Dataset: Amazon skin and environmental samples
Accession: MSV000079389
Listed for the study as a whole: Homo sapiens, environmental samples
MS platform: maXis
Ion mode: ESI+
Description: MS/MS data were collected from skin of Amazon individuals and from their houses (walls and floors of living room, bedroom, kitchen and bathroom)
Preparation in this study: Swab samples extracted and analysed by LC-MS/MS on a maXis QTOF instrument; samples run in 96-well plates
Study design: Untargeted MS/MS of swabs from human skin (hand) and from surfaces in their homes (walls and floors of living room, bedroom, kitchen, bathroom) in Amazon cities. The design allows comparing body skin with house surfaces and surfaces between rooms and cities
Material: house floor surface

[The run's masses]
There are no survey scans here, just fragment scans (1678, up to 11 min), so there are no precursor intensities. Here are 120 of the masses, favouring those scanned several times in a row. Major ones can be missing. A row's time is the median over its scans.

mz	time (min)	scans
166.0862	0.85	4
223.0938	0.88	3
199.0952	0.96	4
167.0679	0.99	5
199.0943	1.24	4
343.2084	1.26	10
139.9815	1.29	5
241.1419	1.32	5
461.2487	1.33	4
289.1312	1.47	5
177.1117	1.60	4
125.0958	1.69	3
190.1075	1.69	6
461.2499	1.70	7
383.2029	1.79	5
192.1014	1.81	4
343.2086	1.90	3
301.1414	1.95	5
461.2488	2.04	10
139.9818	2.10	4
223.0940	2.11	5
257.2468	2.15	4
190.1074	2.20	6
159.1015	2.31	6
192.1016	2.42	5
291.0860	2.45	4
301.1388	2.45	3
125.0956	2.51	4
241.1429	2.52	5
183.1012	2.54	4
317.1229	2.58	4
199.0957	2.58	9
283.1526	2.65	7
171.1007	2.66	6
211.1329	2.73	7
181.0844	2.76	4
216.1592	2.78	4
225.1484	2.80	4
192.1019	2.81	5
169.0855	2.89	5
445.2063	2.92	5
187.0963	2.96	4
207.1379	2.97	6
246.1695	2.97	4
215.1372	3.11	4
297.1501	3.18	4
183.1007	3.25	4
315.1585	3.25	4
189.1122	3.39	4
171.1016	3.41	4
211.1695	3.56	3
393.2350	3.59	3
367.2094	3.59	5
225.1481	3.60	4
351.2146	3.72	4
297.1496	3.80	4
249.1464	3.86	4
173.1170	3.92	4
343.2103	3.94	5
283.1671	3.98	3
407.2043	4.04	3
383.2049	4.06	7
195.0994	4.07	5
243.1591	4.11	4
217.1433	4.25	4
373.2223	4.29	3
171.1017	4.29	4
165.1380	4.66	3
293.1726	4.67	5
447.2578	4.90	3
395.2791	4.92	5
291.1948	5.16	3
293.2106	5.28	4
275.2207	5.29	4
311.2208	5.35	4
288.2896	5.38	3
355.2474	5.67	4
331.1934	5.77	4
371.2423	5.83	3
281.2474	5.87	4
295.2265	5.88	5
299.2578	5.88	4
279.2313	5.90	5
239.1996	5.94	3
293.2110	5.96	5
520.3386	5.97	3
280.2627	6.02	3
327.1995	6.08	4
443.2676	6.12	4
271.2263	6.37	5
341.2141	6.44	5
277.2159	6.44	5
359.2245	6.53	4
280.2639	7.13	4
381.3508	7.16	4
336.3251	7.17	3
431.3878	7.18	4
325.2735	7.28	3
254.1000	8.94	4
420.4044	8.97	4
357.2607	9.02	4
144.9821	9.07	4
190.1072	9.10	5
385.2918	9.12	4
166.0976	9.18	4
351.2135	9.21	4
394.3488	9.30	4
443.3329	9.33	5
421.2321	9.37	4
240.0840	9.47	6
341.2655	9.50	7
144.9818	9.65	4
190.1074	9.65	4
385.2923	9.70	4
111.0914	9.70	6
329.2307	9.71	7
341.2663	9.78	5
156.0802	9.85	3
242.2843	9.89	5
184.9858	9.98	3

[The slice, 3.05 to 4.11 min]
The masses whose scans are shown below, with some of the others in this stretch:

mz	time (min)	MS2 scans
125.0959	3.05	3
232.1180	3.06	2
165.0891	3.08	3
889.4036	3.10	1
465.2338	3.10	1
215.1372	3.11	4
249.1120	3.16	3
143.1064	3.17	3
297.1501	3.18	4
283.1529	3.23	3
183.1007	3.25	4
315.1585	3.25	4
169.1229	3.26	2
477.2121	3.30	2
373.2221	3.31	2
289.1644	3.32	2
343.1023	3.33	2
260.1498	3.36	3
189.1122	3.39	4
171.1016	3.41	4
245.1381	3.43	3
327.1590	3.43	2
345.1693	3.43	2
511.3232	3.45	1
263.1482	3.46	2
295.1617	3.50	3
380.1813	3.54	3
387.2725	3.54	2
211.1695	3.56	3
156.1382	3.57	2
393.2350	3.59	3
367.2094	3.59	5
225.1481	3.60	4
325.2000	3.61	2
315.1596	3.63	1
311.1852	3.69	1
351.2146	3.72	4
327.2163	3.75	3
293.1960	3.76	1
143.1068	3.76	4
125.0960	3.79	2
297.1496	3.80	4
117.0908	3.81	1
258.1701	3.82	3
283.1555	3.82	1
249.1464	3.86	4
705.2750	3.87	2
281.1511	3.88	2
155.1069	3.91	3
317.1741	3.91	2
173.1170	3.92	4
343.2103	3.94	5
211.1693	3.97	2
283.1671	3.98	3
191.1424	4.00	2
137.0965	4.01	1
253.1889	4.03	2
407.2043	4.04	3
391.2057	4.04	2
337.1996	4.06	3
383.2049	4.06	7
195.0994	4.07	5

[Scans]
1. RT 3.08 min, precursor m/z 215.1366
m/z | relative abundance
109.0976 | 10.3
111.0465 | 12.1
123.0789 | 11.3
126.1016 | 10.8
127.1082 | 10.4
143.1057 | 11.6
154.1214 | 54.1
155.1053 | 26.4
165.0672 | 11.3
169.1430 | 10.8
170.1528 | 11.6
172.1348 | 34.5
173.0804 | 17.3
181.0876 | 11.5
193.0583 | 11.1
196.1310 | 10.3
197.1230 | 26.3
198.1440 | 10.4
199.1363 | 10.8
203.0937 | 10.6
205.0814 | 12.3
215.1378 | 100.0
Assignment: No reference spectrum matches. No formula scored well.

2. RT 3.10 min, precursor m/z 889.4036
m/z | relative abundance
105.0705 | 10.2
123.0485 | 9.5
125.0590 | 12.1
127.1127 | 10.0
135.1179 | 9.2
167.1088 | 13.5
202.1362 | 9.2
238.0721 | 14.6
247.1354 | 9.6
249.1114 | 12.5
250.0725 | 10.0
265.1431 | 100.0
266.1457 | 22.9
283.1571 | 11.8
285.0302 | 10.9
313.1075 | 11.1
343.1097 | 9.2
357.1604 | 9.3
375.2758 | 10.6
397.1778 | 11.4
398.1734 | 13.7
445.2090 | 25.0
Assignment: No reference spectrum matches. No formula scored well. Small ions: 135.1179 C10H15+, 127.1127 C8H15O+, 105.0705 C8H9+.

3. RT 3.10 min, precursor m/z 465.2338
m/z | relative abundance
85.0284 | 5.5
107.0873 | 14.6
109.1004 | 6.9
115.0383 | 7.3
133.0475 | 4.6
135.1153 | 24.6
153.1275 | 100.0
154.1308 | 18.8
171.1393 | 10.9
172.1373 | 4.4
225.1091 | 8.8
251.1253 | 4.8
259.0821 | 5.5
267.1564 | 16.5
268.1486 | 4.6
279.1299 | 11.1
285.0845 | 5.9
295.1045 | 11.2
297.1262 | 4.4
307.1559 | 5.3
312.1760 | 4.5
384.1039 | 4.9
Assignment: Best ion formula, uncertain: C21H37O11+. A better scan would help confirm this.

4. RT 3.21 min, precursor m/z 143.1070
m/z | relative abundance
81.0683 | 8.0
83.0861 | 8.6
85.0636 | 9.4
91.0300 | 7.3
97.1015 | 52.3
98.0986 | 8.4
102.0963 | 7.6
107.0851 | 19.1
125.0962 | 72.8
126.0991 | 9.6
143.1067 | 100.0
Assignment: C8H15O2+; most likely C8H14O2 as [M+H]+. No structure assigned. (p = 0.96). Likely class: Lactones.
Ranked candidates for C8H14O2 [M+H]+:
- CCCC1CCCC(=O)O1 38%
- gamma-Octanolactone, CCCCC1CCC(=O)O1 12%
- other 50%
Assigned peaks:
- 83.0861: C6H11+
- 97.1015: C7H13+
- 107.0851: C8H11+
- 125.0962: C8H13O+
- 143.1067: precursor

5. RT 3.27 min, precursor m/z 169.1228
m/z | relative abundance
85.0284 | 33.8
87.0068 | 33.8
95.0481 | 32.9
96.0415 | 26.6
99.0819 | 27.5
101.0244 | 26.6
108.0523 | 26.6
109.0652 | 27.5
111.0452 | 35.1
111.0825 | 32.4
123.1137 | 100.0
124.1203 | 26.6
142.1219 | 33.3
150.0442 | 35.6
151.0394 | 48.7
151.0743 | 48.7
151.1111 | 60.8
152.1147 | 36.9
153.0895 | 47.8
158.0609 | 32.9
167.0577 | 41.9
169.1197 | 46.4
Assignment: C10H17O2+; most likely C10H16O2 as [M+H]+. No structure assigned. Some main peaks are unassigned, so the spectrum may be mixed.

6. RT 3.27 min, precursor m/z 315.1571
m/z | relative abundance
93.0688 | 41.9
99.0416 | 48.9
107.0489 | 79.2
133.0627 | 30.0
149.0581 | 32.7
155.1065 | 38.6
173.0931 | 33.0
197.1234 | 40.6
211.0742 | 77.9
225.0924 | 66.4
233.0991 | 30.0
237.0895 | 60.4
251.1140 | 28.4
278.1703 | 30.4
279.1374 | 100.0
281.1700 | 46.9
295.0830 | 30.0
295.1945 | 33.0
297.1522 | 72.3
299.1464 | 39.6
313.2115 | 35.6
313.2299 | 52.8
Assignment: Best ion formula, uncertain: C17H24NaO4+.

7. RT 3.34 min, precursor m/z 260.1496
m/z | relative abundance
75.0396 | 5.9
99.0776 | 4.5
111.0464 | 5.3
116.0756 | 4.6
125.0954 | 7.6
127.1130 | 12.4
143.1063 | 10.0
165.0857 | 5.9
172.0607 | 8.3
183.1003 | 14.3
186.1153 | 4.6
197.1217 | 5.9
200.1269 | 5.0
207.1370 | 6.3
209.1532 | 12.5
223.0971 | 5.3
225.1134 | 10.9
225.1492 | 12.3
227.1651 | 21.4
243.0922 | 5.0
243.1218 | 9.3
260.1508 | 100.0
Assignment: Best ion formula, uncertain: C12H22NO5+.

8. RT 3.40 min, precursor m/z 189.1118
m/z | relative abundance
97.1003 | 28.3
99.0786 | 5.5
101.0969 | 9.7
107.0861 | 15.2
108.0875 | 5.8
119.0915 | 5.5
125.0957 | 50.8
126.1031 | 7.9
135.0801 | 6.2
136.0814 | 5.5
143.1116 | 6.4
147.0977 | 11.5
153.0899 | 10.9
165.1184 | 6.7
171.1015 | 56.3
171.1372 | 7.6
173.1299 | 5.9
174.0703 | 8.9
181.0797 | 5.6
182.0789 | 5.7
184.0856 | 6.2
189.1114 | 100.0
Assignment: The ion is C9H17O4+. (p = 1.00).
Ranked candidates for C9H16O4 [M+H]+:
- Azelaic acid, O=C(O)CCCCCCCC(=O)O 32%
- other 68%
Assigned peaks:
- 97.1003: C7H13+
- 101.0969: C6H13O+
- 107.0861: C8H11+
- 125.0957: C8H13O+
- 135.0801: C9H11O+
- 171.1015: C9H15O3+
- 189.1114: precursor

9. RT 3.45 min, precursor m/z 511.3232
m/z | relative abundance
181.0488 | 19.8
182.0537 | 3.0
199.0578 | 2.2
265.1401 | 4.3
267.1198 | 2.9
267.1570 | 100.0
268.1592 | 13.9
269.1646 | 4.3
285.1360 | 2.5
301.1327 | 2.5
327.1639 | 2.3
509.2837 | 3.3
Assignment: The ion is C26H48NaO8+. (p = 0.98).
Assigned peaks:
- 181.0488: C9H9O4+
- 265.1401: C13H22NaO4+
- 267.1570: C13H24NaO4+

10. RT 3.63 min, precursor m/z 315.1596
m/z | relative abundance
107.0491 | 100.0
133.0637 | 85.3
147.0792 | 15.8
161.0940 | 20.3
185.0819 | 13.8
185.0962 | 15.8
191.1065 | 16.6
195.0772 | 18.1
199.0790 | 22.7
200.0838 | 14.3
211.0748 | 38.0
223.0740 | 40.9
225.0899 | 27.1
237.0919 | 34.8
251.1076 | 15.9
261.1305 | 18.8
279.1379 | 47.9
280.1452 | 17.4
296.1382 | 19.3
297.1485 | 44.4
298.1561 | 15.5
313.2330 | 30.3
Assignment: The ion is C19H23O4+. (p = 0.99).
Assigned peaks:
- 107.0491: C7H7O+
- 133.0637: C9H9O+
- 185.0819: C9H13O4+
- 185.0962: C13H13O+
- 191.1065: C12H15O2+
- 200.0838: C13H12O2+•
- 211.0748: C14H11O2+
- 225.0899: C15H13O2+
- 237.0919: C16H13O2+
- 251.1076: C17H15O2+
- 279.1379: C19H19O2+
- 280.1452: C19H20O2+•
- 297.1485: C19H21O3+
- 298.1561: C19H22O3+•

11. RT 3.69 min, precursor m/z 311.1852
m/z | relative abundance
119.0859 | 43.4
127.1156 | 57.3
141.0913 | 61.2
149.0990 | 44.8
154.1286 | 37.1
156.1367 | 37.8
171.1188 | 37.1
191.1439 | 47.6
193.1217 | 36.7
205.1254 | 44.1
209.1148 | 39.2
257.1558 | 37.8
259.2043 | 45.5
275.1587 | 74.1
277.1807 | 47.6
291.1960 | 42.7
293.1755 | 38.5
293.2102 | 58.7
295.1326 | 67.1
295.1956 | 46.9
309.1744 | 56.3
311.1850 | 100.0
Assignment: Best ion formula, uncertain: C17H27O5+. A better scan would help confirm this. Some main peaks are unassigned, so the spectrum may be mixed.

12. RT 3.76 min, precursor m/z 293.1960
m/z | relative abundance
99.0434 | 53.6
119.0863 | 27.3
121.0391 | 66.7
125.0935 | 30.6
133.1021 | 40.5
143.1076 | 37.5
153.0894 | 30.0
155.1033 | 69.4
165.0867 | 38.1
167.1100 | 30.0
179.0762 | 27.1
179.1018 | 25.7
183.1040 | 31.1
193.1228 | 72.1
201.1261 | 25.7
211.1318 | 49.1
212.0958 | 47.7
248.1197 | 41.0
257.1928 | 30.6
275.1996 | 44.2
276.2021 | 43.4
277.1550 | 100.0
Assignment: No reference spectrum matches. No formula scored well. Small ions: 143.1076 C8H15O2+, 133.1021 C10H13+, 119.0863 C9H11+.

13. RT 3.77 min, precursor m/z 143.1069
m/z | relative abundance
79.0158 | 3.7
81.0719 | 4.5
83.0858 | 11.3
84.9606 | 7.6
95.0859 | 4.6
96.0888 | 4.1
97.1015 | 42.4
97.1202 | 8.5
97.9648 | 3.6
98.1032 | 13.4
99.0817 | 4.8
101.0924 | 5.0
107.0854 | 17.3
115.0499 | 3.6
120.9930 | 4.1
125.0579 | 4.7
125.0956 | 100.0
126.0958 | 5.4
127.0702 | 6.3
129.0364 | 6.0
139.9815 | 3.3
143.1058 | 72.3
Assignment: C8H15O2+; most likely C8H14O2 as [M+H]+. No structure assigned. A better scan would help confirm this. (p = 0.92).
Ranked candidates for C8H14O2 [M+H]+:
- gamma-Octanolactone, CCCCC1CCC(=O)O1 9%
- 3,6-Octanedione, CCC(=O)CCC(=O)CC 4%
- 6-methylheptane-2,5-dione, CC(=O)CCC(=O)C(C)C 3%
- 3-methylheptane-2,6-dione, CC(=O)CCC(C)C(C)=O 3%
- 2,5-Octanedione, CCCC(=O)CCC(C)=O 3%
- other 78%
Assigned peaks:
- 83.0858: C6H11+
- 95.0859: C7H11+
- 97.1015: C7H13+
- 107.0854: C8H11+
- 125.0956: C8H13O+
- 143.1058: precursor

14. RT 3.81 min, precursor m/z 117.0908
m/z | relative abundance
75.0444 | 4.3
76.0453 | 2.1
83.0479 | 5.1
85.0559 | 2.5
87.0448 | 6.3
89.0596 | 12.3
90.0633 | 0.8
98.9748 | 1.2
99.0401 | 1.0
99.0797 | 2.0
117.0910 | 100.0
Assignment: C6H13O2+; most likely C6H12O2 as [M+H]+. No structure assigned. (p = 0.95). Likely class: Fatty Acyls.
Ranked candidates for C6H12O2 [M+H]+:
- hexanoate, CCCCCC(=O)O 37%
- 4-Methylvaleric acid, CC(C)CCC(=O)O 7%
- 2-Methylvaleric Acid, CCCC(C)C(=O)O 4%
- 2,2-dimethylbutyric acid, CCC(C)(C)C(=O)O 3%
- 2-ethylbutyric acid, CCC(CC)C(=O)O 3%
- other 46%
Assigned peaks:
- 75.0444: C3H7O2+
- 87.0448: C4H7O2+
- 89.0596: C4H9O2+
- 99.0797: C6H11O+
- 117.0910: precursor

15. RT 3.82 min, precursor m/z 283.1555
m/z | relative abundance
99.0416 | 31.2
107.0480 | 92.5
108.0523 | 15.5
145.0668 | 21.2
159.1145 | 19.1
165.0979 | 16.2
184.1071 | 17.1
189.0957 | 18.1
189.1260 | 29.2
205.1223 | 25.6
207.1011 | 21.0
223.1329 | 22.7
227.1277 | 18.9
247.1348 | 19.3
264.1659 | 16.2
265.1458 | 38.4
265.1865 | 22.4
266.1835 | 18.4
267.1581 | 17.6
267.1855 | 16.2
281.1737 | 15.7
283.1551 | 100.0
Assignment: Best ion formula, uncertain: C15H23O5+. A better scan would help confirm this.

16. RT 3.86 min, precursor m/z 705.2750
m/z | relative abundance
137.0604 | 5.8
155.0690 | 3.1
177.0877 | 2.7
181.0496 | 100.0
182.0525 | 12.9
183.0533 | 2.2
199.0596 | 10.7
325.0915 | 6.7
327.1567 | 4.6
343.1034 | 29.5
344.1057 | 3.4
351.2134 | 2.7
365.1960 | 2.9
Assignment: The ion is C35H45O15+. (p = 1.00). Likely class: Lignan glycosides.
Assigned peaks:
- 137.0604: C8H9O2+
- 181.0496: C9H9O4+
- 199.0596: C9H11O5+
- 325.0915: C15H17O8+
- 343.1034: C15H19O9+

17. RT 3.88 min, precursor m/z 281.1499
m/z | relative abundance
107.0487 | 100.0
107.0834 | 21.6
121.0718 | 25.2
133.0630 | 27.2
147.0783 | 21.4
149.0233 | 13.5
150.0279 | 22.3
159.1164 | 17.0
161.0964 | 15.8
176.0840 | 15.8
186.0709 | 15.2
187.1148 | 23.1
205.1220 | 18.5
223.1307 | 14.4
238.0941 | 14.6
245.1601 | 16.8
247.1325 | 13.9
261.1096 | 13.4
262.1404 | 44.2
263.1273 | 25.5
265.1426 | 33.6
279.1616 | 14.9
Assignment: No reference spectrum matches. No formula scored well. Small ions: 159.1164 C12H15+.

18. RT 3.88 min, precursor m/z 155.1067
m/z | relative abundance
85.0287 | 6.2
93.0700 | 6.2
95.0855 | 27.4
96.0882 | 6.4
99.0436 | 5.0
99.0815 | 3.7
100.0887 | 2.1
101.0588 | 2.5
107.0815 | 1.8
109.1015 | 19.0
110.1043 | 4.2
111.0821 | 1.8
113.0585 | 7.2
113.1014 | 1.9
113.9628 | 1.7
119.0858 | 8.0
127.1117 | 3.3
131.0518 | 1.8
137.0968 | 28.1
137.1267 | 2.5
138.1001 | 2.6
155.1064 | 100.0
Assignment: The ion is C9H15O2+. (p = 1.00).
Assigned peaks:
- 85.0287: C4H5O2+
- 93.0700: C7H9+
- 95.0855: C7H11+
- 99.0436: C5H7O2+
- 101.0588: C5H9O2+
- 109.1015: C8H13+
- 119.0858: C9H11+
- 127.1117: C8H15O+
- 137.0968: C9H13O+
- 155.1064: precursor

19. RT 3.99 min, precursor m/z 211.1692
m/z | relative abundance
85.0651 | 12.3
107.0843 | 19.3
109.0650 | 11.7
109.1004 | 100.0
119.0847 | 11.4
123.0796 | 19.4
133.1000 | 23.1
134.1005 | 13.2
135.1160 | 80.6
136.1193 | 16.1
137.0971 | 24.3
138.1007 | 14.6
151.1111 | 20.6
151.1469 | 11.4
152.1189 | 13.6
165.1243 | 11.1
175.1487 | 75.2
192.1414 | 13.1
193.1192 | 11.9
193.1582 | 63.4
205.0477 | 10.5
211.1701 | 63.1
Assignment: The ion is C13H23O2+. (p = 1.00).
Assigned peaks:
- 85.0651: C5H9O+
- 109.0650: C7H9O+
- 109.1004: C8H13+
- 123.0796: C8H11O+
- 135.1160: C10H15+
- 137.0971: C9H13O+
- 151.1111: C10H15O+
- 175.1487: C13H19+
- 193.1582: C13H21O+
- 211.1701: precursor

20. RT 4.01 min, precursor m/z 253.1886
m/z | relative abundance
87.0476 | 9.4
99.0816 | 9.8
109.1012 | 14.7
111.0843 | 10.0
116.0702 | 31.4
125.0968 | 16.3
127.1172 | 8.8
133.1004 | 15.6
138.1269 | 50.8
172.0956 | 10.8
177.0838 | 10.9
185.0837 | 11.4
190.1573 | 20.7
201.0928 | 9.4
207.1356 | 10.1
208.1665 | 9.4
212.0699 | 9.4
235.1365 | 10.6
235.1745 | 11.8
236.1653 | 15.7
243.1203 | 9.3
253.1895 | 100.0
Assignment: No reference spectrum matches. No formula scored well. Precursor loses CH3NO to 208.1665. Small ions: 116.0702 C5H10NO2+.

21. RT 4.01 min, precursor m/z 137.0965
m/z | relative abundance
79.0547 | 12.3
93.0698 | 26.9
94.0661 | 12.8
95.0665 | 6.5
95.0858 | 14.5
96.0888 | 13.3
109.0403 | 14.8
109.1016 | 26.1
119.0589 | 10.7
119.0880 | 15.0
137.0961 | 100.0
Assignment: The ion is C9H13O+. (p = 0.99).
Ranked candidates for C9H12O [M+H]+:
- cyclonona-3,7-dien-1-one, O=C1CC=CCCC=CC1 8%
- non-6-en-3-yn-2-one, CCC=CCC#CC(C)=O 6%
- nonatrienal, CCC=CC=CC=CC=O 6%
- 1,4-dimethylcyclohexa-2,4-diene-1-carbaldehyde, CC1=CCC(C)(C=O)C=C1 3%
- other 77%
Assigned peaks:
- 79.0547: C6H7+
- 93.0698: C7H9+
- 95.0858: C7H11+
- 109.1016: C8H13+
- 137.0961: precursor

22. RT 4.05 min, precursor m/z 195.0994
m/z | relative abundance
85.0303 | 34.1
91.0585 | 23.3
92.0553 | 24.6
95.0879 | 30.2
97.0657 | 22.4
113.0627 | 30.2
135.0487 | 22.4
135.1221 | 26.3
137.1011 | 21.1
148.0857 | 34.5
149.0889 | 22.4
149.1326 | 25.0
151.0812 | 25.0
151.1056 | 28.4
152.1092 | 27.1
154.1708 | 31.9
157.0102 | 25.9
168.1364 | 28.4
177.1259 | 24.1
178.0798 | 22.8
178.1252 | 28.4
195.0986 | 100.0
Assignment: Best ion formula, uncertain: C9H16NaO3+. A better scan would help confirm this. Some main peaks are unassigned, so the spectrum may be mixed.

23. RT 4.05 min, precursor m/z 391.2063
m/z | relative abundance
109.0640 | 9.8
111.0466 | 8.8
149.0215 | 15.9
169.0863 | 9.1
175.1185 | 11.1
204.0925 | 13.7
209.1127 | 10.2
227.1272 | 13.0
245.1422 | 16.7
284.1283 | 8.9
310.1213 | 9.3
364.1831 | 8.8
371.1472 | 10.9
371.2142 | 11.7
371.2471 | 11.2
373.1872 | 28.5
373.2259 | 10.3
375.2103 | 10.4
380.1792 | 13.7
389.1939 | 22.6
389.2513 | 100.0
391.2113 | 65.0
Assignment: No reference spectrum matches. No formula scored well.

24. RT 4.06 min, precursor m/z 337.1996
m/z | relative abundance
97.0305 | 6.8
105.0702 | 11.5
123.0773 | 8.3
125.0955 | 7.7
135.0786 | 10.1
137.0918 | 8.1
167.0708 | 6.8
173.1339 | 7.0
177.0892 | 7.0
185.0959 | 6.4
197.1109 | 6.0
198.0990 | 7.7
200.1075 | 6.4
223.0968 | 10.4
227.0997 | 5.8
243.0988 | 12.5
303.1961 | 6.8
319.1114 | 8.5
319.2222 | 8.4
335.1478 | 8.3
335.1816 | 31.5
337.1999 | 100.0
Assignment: Best ion formula, uncertain: C17H30NaO5+. This spectrum alone may not be enough to confirm it.

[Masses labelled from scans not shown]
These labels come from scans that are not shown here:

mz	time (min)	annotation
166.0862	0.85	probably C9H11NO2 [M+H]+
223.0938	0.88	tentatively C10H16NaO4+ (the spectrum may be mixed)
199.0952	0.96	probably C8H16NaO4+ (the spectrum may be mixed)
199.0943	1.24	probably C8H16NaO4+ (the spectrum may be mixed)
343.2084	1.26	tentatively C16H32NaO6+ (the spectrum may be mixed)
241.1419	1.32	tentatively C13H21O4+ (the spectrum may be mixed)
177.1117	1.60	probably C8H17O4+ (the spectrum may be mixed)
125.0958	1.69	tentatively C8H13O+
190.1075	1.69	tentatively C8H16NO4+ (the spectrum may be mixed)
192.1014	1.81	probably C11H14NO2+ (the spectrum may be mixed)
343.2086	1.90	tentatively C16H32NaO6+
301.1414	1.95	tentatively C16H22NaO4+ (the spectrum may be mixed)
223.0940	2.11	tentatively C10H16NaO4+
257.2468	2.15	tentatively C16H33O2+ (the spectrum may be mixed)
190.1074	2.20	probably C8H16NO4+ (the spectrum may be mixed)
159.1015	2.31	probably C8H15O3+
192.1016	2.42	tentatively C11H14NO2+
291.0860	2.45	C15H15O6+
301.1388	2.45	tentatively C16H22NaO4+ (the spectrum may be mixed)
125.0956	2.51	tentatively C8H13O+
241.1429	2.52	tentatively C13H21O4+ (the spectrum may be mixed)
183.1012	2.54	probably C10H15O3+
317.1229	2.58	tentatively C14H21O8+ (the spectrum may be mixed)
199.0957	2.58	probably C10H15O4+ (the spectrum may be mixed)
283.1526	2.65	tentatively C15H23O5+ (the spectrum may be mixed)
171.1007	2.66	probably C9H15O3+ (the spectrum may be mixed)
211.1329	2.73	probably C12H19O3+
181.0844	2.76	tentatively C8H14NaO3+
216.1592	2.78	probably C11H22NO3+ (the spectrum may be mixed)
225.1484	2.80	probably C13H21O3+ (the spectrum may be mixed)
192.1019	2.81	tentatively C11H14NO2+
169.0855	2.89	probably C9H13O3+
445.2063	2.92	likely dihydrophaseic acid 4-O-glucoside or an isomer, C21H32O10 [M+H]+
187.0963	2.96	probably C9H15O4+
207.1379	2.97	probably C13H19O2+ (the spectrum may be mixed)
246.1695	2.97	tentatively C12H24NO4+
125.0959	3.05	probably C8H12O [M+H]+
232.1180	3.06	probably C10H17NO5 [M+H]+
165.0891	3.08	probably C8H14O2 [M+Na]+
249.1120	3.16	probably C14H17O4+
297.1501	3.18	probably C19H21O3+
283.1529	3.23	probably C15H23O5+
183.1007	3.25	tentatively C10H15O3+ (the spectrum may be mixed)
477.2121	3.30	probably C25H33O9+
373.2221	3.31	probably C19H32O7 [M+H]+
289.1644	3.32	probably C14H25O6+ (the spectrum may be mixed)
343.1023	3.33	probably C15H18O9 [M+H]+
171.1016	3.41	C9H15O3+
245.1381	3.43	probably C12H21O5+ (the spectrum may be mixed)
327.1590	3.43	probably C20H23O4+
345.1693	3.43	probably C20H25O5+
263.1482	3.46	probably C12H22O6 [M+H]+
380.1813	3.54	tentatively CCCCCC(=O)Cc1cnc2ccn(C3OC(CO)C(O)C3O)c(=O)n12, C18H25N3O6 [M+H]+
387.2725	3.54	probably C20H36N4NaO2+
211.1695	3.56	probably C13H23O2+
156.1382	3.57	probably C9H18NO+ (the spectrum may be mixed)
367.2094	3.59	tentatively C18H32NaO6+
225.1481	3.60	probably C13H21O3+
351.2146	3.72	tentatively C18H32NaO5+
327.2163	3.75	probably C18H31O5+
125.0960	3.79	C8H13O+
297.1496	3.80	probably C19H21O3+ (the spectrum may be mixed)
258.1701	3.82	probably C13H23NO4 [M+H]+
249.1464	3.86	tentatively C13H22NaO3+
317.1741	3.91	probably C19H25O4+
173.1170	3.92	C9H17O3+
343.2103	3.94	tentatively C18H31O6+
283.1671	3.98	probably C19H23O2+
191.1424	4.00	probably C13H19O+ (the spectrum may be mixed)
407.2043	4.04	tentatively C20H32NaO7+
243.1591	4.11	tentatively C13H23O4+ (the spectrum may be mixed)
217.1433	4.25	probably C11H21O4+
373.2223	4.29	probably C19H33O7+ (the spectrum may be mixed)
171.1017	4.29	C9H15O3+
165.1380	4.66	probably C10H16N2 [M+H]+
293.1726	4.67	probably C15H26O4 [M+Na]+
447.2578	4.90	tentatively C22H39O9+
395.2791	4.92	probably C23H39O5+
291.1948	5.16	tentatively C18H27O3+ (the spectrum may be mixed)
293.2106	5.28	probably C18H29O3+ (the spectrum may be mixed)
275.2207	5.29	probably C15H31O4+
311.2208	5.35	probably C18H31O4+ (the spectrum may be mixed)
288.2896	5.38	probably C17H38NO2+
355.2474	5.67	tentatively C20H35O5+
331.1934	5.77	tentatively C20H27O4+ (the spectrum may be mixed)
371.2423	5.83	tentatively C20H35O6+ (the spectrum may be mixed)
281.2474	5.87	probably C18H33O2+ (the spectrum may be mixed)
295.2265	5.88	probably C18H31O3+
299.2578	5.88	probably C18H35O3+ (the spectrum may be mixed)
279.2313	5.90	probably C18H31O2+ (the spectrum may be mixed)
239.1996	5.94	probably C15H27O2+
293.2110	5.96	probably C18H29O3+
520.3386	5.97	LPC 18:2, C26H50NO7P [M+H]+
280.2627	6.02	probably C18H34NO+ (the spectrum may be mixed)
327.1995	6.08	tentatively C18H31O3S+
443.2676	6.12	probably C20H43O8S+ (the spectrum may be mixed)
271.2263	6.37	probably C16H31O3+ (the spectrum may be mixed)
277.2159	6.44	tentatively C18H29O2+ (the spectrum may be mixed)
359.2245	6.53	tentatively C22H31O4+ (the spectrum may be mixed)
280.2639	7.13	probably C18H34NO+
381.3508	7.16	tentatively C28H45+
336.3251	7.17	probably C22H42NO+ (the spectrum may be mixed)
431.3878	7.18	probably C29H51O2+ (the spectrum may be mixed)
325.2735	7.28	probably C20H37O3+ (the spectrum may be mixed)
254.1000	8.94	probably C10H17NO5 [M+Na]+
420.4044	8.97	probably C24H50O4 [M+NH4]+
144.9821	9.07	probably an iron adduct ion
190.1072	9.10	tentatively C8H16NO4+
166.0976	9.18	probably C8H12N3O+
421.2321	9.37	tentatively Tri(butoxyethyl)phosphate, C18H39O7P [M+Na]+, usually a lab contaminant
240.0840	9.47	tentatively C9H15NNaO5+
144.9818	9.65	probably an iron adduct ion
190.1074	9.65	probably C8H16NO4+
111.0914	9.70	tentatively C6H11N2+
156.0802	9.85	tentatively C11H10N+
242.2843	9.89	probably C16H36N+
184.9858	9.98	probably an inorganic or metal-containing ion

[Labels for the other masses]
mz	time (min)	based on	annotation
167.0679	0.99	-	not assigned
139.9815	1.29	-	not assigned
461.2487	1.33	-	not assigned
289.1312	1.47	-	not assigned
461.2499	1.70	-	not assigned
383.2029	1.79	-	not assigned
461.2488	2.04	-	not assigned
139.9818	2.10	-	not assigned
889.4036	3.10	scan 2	not assigned
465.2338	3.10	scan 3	tentatively C21H37O11+
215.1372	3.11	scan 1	not assigned
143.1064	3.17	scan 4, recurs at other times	probably C8H14O2 [M+H]+ (perhaps background, or a peak's tail)
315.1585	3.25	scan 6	tentatively C17H24NaO4+
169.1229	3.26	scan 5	probably C10H16O2 [M+H]+ (the spectrum may be mixed)
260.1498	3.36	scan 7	tentatively C12H22NO5+
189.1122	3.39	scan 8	C9H17O4+
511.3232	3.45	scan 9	C26H48NaO8+
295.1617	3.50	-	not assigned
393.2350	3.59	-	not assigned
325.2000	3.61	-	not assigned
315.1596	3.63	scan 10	C19H23O4+
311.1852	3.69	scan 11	tentatively C17H27O5+ (the spectrum may be mixed)
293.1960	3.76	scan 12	not assigned
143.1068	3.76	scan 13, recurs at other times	probably C8H14O2 [M+H]+ (perhaps background, or a peak's tail)
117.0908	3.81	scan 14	probably C6H12O2 [M+H]+
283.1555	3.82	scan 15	tentatively C15H23O5+
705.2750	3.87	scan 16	C35H45O15+
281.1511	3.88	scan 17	not assigned
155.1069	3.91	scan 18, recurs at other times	C9H15O2+ (perhaps background, or a peak's tail)
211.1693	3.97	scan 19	C13H23O2+
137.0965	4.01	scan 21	C9H13O+
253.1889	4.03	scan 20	not assigned
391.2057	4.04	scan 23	not assigned
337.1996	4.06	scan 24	tentatively C17H30NaO5+
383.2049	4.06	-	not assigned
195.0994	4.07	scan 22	tentatively C9H16NaO3+ (the spectrum may be mixed)
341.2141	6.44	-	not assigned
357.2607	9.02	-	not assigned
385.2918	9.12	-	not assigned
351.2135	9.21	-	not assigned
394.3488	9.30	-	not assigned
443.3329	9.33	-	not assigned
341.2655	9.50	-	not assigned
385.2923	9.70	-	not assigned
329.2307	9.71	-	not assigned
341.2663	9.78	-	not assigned